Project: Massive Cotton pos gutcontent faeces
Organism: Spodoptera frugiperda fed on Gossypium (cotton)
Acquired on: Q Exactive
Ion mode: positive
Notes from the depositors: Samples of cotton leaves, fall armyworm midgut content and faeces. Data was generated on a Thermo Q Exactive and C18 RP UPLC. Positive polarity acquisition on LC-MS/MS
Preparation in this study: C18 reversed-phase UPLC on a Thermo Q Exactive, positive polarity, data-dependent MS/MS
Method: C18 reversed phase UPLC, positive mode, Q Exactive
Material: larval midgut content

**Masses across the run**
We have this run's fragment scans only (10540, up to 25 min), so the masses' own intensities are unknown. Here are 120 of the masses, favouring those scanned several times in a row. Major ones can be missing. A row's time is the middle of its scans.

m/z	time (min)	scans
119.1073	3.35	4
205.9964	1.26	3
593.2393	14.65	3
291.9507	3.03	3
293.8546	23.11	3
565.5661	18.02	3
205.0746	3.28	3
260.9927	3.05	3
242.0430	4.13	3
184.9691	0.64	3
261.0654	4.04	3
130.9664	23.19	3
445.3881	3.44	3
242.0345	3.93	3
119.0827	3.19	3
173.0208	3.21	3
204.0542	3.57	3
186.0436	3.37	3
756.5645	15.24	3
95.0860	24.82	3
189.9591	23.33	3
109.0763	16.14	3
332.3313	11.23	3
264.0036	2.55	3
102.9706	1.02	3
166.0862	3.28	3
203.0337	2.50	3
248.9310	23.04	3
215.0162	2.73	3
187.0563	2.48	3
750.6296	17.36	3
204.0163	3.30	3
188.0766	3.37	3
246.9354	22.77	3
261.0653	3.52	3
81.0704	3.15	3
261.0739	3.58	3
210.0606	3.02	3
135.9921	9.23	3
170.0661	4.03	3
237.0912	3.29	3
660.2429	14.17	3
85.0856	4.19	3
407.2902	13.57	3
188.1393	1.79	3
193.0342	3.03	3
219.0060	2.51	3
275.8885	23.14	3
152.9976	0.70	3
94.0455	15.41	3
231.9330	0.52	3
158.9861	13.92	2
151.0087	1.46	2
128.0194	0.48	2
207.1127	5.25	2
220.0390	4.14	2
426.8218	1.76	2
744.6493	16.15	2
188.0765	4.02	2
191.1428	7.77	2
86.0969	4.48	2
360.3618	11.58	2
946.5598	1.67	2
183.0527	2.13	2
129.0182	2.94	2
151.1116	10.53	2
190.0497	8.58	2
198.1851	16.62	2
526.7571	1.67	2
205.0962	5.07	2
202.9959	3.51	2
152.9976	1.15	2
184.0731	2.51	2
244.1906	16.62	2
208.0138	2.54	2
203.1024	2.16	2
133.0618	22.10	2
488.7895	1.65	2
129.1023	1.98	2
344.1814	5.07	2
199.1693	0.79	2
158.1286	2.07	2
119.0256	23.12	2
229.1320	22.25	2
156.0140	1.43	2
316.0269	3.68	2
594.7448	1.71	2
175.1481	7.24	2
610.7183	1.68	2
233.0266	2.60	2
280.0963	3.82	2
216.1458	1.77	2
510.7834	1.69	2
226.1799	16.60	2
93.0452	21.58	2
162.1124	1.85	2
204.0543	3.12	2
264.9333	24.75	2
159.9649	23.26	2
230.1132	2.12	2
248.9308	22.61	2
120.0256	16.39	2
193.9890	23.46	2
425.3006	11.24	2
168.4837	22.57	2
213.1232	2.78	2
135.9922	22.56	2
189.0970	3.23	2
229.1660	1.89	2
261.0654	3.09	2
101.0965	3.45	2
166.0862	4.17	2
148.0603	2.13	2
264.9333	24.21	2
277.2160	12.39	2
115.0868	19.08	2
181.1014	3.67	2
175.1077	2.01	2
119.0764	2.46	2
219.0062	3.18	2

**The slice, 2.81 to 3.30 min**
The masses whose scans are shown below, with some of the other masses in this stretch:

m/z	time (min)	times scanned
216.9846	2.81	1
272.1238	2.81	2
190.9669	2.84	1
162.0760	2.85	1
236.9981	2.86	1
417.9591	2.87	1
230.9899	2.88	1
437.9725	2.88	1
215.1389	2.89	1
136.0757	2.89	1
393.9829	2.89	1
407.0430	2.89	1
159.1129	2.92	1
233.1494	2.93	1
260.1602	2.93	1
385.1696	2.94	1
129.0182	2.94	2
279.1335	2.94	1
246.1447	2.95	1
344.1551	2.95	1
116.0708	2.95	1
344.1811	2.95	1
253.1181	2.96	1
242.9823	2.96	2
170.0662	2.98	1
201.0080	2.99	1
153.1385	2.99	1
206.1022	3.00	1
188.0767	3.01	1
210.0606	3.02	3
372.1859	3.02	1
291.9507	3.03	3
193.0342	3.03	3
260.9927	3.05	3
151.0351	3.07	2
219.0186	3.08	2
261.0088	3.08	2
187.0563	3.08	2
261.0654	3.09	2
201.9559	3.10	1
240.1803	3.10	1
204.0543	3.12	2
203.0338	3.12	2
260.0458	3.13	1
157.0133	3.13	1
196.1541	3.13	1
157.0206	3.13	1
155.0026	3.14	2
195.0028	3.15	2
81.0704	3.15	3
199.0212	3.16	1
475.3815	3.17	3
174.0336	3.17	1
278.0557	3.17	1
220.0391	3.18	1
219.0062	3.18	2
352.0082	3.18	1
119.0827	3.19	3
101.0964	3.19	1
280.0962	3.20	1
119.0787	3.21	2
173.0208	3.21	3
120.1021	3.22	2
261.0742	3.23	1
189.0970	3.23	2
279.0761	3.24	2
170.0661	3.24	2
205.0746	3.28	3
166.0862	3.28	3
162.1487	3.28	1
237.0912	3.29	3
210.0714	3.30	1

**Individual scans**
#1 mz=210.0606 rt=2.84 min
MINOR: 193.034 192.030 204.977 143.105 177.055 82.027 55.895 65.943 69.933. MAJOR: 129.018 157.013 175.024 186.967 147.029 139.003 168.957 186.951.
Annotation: Likely Citric acid, O=C(O)CC(O)(CC(=O)O)C(=O)O or a close isomer (C6H8O7, [M+NH4]+). Estimated probability 0.73. Likely class: Carboxylic acids and derivatives.
Assigned peaks:
  129.018: C5H5O4+
  147.029: C5H7O5+ (CH5NO2 lost)
  157.013: C6H5O5+ (2 H2O + NH3 lost)
  175.024: C6H7O6+ (H2O + NH3 lost)
  193.034: C6H9O7+ (NH3 lost)
Chance of each structure for C6H8O7 [M+NH4]+:
  0.45 Citric acid, O=C(O)CC(O)(CC(=O)O)C(=O)O
  0.55 not listed

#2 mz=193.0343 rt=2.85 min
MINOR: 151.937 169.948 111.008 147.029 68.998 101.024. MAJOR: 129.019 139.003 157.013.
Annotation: Appears at about the same time as scan 1, and together they fit one molecule, C6H8O7, as [M+NH4]+ there and [M+H]+ here. [M+H]+, C6H8O7, O=C(O)CC(O)(CC(=O)O)C(=O)O, Citric acid [level 2] No standard was run, so an isomer is possible. Class: Organic acids and derivatives / Carboxylic acids and derivatives.
Assigned peaks:
  68.998: C3HO2+ (C3H8O5 lost)
  111.008: C5H3O3+
  129.019: C5H5O4+ (CH2O2 + H2O lost)
  147.029: C5H7O5+ (CH2O2 lost)
  157.013: C6H5O5+ (2 H2O lost)

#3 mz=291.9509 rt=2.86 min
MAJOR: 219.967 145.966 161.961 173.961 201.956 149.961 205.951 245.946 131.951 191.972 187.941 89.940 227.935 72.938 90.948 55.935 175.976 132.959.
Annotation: Reads as inorganic or metal-containing ion. Estimated probability 0.80.

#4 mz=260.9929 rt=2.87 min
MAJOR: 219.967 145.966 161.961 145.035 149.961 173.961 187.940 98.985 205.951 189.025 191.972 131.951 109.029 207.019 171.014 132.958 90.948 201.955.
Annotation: Likely iron adduct ion: FeC7H11NO6+. Estimated probability 0.85.

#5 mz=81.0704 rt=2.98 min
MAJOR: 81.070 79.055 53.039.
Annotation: Mass differences fit C2H4 to 53.039. Fragments with one fitting formula: 79.055 C6H7+, 53.039 C4H5+.

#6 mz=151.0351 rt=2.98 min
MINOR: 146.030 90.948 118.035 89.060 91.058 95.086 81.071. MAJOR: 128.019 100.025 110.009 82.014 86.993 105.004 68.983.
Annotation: Likely magnesium adduct ion: MgC5H7N2O2+. Estimated probability 0.79.

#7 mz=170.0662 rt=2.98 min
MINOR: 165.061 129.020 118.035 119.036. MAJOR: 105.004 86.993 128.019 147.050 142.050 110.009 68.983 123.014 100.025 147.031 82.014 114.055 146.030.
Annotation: Likely magnesium adduct ion: MgC6H12NO3+. Estimated probability 0.86.

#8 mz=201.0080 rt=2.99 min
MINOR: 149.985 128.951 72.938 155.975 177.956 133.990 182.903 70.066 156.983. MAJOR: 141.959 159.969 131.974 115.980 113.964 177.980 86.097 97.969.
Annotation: Reads as inorganic or metal-containing ion. Estimated probability 0.80.

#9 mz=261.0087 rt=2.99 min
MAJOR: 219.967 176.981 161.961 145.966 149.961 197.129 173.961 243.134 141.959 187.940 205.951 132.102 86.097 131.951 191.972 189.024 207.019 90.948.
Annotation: Reads as inorganic or metal-containing ion. Estimated probability 0.80.

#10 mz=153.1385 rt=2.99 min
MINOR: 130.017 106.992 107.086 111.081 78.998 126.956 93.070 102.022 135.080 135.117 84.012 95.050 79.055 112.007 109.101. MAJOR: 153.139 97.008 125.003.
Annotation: Composition C9H17N2+; not identified further. Another ion of the same compound would help confirm this.

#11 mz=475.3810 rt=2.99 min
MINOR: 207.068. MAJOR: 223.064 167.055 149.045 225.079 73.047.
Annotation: Reads as siloxane background ion. Estimated probability 0.95.

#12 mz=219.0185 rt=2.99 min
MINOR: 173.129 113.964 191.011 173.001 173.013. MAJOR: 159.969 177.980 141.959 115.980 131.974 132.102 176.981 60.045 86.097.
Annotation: Reads as inorganic or metal-containing ion. Estimated probability 0.80.

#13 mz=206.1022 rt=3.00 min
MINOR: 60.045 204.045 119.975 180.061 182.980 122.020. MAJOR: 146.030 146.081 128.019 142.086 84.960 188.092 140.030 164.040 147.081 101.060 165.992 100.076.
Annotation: Ion formula probably C8H16NO5+.

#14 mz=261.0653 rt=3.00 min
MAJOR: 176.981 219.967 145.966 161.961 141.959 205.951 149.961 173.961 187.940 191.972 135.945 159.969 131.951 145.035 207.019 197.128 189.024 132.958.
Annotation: Likely iron adduct ion: FeC10H18N2ONa+. Estimated probability 0.93.

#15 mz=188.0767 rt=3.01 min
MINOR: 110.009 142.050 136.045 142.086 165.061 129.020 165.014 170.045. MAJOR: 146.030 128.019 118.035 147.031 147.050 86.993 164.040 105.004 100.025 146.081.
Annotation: Mass differences fit C3H6 to 146.030.

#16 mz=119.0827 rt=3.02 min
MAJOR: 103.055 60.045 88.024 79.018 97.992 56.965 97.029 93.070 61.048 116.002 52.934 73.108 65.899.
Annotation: Possibly a dimer of the ion at 60.045. Fragments with one fitting formula: 60.045 C2H6NO+.

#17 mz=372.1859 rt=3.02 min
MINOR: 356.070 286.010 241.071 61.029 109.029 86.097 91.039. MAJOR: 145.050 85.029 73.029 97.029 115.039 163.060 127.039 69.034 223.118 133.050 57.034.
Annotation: Likely formula C14H26O10 ([M+NH4]+, ion C14H30NO10+). Estimated probability 0.90. Likely class: Organooxygen compounds.
Assigned peaks:
  57.034: C3H5O+
  61.029: C2H5O2+
  69.034: C4H5O+
  73.029: C3H5O2+
  85.029: C4H5O2+
  91.039: C3H7O3+
  97.029: C5H5O2+
  109.029: C6H5O2+
  115.039: C5H7O3+
  127.039: C6H7O3+
  133.050: C5H9O4+
  145.050: C6H9O4+
  163.060: C6H11O5+
  223.118: C9H19O6+ (C5H11NO4 lost)
  241.071: C11H13O6+
Chance of each structure for C14H26O10 [M+NH4]+:
  0.08 CCCOC1OC(COC2OCC(O)C(O)C2O)C(O)C(O)C1O
  0.04 CC(C)OC1OC(COC2OCC(O)C(O)C2O)C(O)C(O)C1O
  0.03 CC(C)OC1OC(COC2OCC(O)(CO)C2O)C(O)C(O)C1O
  0.85 not listed

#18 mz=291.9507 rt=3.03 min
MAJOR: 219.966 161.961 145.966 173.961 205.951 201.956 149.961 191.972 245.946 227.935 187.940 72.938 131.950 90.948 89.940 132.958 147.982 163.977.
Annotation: Reads as inorganic or metal-containing ion. Estimated probability 0.80.

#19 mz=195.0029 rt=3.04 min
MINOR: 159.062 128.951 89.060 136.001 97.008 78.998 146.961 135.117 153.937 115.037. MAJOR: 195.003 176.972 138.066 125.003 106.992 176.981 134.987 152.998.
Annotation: Mass differences fit HPO3 to 115.037.

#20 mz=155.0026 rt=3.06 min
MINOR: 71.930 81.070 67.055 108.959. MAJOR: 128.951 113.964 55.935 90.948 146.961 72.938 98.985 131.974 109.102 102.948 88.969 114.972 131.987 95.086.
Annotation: Reads as inorganic or metal-containing ion. Estimated probability 0.80.

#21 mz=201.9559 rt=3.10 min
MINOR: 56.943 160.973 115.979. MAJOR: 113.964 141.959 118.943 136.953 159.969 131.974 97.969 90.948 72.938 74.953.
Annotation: Reads as inorganic or metal-containing ion. Estimated probability 0.65.

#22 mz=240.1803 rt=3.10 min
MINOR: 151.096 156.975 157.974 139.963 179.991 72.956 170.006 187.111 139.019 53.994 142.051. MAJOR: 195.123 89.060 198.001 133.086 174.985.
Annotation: Ion formula probably C10H26NO5+. This spectrum alone may not be enough to confirm it. Estimated probability 0.82.
Assigned peaks:
  89.060: C4H9O2+
  151.096: C6H15O4+ (C4H11NO lost)
  195.123: C8H19O5+ (C2H7N lost)
Chance of each structure for C10H22O5 [M+NH4]+:
  0.36 3,6,9,12-Tetraoxatetradecan-1-ol, CCOCCOCCOCCOCCO
  0.64 not listed

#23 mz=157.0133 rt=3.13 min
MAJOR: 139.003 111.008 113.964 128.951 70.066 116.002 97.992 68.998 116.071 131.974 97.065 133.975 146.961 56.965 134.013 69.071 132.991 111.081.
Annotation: Mass differences fit H2O to 139.003, CH2O2 to 111.008. Fragments with one fitting formula: 111.008 C5H3O3+.

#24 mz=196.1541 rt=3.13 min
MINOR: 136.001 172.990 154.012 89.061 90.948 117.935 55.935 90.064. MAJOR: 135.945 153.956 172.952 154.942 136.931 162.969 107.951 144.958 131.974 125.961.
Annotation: Reads as inorganic or metal-containing ion. Estimated probability 0.80.

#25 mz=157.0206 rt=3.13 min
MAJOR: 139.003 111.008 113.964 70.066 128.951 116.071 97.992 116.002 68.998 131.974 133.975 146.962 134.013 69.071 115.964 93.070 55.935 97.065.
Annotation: No annotation.

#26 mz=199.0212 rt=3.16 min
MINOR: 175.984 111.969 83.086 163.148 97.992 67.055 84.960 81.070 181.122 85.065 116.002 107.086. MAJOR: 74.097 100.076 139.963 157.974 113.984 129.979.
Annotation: Ion formula probably C6H8NaO6+. Some main peaks are unassigned, so the spectrum may be mixed.

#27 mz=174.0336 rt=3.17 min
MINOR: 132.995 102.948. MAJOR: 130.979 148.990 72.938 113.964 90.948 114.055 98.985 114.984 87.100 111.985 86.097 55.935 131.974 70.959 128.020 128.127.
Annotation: Reads as inorganic or metal-containing ion. Estimated probability 0.80.

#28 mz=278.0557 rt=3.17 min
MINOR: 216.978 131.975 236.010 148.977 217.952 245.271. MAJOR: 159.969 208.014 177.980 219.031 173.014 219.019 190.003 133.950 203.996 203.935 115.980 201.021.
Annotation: Likely iron adduct ion: FeC8H18N2O5+. Estimated probability 0.88.

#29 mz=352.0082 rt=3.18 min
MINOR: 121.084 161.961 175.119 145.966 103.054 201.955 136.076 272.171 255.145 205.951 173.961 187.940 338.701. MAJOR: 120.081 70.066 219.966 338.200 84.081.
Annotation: Mass differences fit C5H8O4 to 219.966. Fragments with one fitting formula: 136.076 C8H10NO+, 120.081 C8H10N+, 103.054 C8H7+, 84.081 C5H10N+, 70.066 C4H8N+. Often a marker: 120.081 (phenylalanine immonium), 70.066 (proline immonium); isomers are possible. Candidate ion formulas, none certain: C9H10N3O10S+, score 0.15.

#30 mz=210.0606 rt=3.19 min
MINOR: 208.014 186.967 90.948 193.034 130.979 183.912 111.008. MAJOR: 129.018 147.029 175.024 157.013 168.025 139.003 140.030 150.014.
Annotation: Likely Citric acid, O=C(O)CC(O)(CC(=O)O)C(=O)O or a close isomer (C6H8O7, [M+NH4]+). Estimated probability 0.73. Likely class: Carboxylic acids and derivatives.
Assigned peaks:
  111.008: C5H3O3+
  129.018: C5H5O4+
  147.029: C5H7O5+ (CH5NO2 lost)
  157.013: C6H5O5+ (2 H2O + NH3 lost)
  175.024: C6H7O6+ (H2O + NH3 lost)
Chance of each structure for C6H8O7 [M+NH4]+:
  0.44 Citric acid, O=C(O)CC(O)(CC(=O)O)C(=O)O
  0.56 not listed

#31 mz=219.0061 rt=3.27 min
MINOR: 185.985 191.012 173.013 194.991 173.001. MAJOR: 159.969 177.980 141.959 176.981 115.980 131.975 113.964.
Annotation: Reads as inorganic or metal-containing ion. Estimated probability 0.80.

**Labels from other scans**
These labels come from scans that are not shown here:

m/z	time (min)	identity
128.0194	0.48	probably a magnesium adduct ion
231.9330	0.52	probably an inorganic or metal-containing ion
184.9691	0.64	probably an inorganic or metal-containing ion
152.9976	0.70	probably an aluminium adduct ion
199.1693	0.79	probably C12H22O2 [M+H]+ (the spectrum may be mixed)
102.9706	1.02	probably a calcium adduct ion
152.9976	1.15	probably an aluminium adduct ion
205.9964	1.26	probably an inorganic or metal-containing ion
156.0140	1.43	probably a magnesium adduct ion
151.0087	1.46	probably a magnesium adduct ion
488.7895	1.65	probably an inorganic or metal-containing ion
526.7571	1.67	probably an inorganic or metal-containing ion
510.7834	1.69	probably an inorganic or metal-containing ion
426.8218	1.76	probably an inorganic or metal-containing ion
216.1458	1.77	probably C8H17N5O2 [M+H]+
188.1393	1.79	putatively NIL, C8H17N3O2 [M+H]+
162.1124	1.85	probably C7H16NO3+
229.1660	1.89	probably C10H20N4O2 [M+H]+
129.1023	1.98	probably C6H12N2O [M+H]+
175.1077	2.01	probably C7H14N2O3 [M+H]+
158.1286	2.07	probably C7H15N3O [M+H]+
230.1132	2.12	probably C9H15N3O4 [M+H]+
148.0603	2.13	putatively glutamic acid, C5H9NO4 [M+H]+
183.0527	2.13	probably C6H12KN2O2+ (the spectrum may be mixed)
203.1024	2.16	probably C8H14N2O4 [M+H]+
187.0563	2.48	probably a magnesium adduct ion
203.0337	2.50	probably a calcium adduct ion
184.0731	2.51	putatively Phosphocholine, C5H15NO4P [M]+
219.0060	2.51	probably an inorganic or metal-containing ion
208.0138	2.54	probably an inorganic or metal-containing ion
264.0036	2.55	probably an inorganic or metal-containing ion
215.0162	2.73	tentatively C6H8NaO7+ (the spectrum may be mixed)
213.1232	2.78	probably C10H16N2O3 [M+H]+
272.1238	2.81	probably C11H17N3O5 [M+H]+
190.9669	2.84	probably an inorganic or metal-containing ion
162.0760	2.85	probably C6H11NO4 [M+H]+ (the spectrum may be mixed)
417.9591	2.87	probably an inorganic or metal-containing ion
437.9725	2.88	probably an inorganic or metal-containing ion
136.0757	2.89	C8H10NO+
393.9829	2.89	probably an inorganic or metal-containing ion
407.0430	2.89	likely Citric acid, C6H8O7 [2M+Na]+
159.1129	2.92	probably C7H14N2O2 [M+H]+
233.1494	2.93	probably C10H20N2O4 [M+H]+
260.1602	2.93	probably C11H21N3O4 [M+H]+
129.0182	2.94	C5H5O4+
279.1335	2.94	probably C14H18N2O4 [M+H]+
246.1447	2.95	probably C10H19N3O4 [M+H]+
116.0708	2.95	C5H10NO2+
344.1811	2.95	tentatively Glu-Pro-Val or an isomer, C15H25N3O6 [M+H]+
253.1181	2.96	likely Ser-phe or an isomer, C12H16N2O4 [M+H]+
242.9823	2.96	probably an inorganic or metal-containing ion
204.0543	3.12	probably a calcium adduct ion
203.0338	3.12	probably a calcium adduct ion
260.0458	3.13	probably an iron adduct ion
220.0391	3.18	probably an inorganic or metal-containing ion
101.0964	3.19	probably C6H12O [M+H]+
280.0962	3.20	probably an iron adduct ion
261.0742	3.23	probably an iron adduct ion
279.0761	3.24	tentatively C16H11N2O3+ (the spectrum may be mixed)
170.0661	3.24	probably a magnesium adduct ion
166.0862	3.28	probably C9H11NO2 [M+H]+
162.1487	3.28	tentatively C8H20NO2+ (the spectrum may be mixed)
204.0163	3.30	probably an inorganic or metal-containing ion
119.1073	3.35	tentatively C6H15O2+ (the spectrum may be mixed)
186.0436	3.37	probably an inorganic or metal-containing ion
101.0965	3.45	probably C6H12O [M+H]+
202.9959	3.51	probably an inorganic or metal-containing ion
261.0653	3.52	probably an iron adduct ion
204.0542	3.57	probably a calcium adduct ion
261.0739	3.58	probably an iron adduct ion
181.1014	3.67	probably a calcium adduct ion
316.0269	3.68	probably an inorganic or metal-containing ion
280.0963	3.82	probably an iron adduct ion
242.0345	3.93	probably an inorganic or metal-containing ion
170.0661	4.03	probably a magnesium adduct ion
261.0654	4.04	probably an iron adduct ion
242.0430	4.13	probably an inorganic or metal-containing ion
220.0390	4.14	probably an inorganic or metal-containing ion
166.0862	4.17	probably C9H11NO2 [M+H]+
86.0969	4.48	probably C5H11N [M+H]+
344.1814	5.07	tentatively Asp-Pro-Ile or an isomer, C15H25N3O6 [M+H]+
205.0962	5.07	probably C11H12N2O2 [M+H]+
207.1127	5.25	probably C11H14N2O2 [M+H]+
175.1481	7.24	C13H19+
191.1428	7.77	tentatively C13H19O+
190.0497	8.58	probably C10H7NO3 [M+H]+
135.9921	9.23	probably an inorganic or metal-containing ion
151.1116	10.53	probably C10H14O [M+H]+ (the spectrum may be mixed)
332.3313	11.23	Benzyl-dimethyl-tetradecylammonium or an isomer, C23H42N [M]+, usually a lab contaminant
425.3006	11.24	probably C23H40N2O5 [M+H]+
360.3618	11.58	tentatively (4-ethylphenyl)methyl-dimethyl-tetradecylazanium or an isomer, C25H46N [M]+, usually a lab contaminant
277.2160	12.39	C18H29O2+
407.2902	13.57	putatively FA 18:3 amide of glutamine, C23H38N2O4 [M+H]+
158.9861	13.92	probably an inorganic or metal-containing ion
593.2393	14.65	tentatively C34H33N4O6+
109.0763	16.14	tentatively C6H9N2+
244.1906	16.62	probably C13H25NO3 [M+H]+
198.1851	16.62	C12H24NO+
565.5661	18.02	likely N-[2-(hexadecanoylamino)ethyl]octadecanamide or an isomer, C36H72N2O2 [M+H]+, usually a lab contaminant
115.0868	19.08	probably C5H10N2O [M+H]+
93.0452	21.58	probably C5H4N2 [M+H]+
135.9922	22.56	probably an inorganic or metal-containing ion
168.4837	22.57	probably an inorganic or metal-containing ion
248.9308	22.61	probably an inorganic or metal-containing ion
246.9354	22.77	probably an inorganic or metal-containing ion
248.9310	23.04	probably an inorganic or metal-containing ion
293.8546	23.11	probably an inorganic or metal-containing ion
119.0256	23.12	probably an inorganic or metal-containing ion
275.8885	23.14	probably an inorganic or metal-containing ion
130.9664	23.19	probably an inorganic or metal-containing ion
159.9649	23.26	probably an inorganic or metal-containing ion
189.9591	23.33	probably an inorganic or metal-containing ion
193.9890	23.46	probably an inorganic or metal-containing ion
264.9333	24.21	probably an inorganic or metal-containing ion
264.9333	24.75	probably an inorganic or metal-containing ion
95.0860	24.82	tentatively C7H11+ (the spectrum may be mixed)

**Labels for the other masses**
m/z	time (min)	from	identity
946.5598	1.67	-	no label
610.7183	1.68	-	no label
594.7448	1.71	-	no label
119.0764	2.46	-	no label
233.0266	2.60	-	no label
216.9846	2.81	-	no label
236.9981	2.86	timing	probably [M+2Na-H]+ of the molecule that gives 407.0430 (likely Citric acid)
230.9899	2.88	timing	probably [M+K]+ of the molecule that gives 407.0430 (likely Citric acid)
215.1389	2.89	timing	probably [M+H-H2O]+ of the molecule that gives 233.1494 (C10H20N2O4)
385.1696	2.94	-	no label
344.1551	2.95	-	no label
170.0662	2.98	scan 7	probably a magnesium adduct ion
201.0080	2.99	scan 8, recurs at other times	probably an inorganic or metal-containing ion (perhaps background, or a peak's tail)
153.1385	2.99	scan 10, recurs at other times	probably C9H17N2+ (perhaps background, or a peak's tail)
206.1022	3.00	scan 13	tentatively C8H16NO5+
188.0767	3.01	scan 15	no label
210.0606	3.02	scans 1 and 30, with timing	probably [M+NH4]+ of the molecule that gives 193.0342 (putatively Citric acid)
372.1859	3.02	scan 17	probably C14H26O10 [M+NH4]+
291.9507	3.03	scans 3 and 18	probably an inorganic or metal-containing ion
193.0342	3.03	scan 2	putatively Citric acid, C6H8O7 [M+H]+
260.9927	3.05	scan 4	probably an iron adduct ion
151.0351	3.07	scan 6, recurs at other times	probably a magnesium adduct ion (perhaps background, or a peak's tail)
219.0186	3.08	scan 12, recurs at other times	probably an inorganic or metal-containing ion (perhaps background, or a peak's tail)
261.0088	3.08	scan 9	probably an inorganic or metal-containing ion
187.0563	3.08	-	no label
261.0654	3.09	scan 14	probably an iron adduct ion
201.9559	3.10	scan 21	probably an inorganic or metal-containing ion
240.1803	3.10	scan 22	tentatively C10H26NO5+
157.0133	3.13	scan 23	no label
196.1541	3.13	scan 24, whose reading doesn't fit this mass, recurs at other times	no label (perhaps background, or a peak's tail)
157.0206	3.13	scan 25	no label
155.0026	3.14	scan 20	probably an inorganic or metal-containing ion
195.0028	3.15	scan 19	no label
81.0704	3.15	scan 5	no label
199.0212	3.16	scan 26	tentatively C6H8NaO6+ (the spectrum may be mixed)
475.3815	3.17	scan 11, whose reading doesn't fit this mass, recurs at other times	no label (perhaps background, or a peak's tail)
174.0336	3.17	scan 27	probably an inorganic or metal-containing ion
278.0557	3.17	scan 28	probably an iron adduct ion
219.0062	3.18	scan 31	probably an inorganic or metal-containing ion
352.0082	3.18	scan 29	no label
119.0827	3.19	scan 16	no label
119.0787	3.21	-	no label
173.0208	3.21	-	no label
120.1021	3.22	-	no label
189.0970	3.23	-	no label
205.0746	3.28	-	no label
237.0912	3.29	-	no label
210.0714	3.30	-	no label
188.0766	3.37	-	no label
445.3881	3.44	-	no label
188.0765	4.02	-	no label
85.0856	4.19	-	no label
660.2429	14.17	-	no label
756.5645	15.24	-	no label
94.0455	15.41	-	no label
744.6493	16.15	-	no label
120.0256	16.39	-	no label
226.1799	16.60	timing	probably [M+H-H2O]+ of the molecule that gives 244.1906 (C13H25NO3)
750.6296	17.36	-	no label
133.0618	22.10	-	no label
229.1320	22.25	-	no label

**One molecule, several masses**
- At 2.89 min, 3 masses probably come from one molecule, likely Citric acid (C6H8O7): 407.0430 [2M+Na]+, 230.9899 [M+K]+ and 236.9981 [M+2Na-H]+.
- At 2.93 min, 2 masses probably come from one molecule, C10H20N2O4: 233.1494 [M+H]+ and 215.1389 [M+H-H2O]+.
- At 3.03 min, 2 masses probably come from one molecule, putatively Citric acid (C6H8O7): 193.0342 [M+H]+ and 210.0606 [M+NH4]+.
- At 16.62 min, 2 masses probably come from one molecule, C13H25NO3: 244.1906 [M+H]+ and 226.1799 [M+H-H2O]+.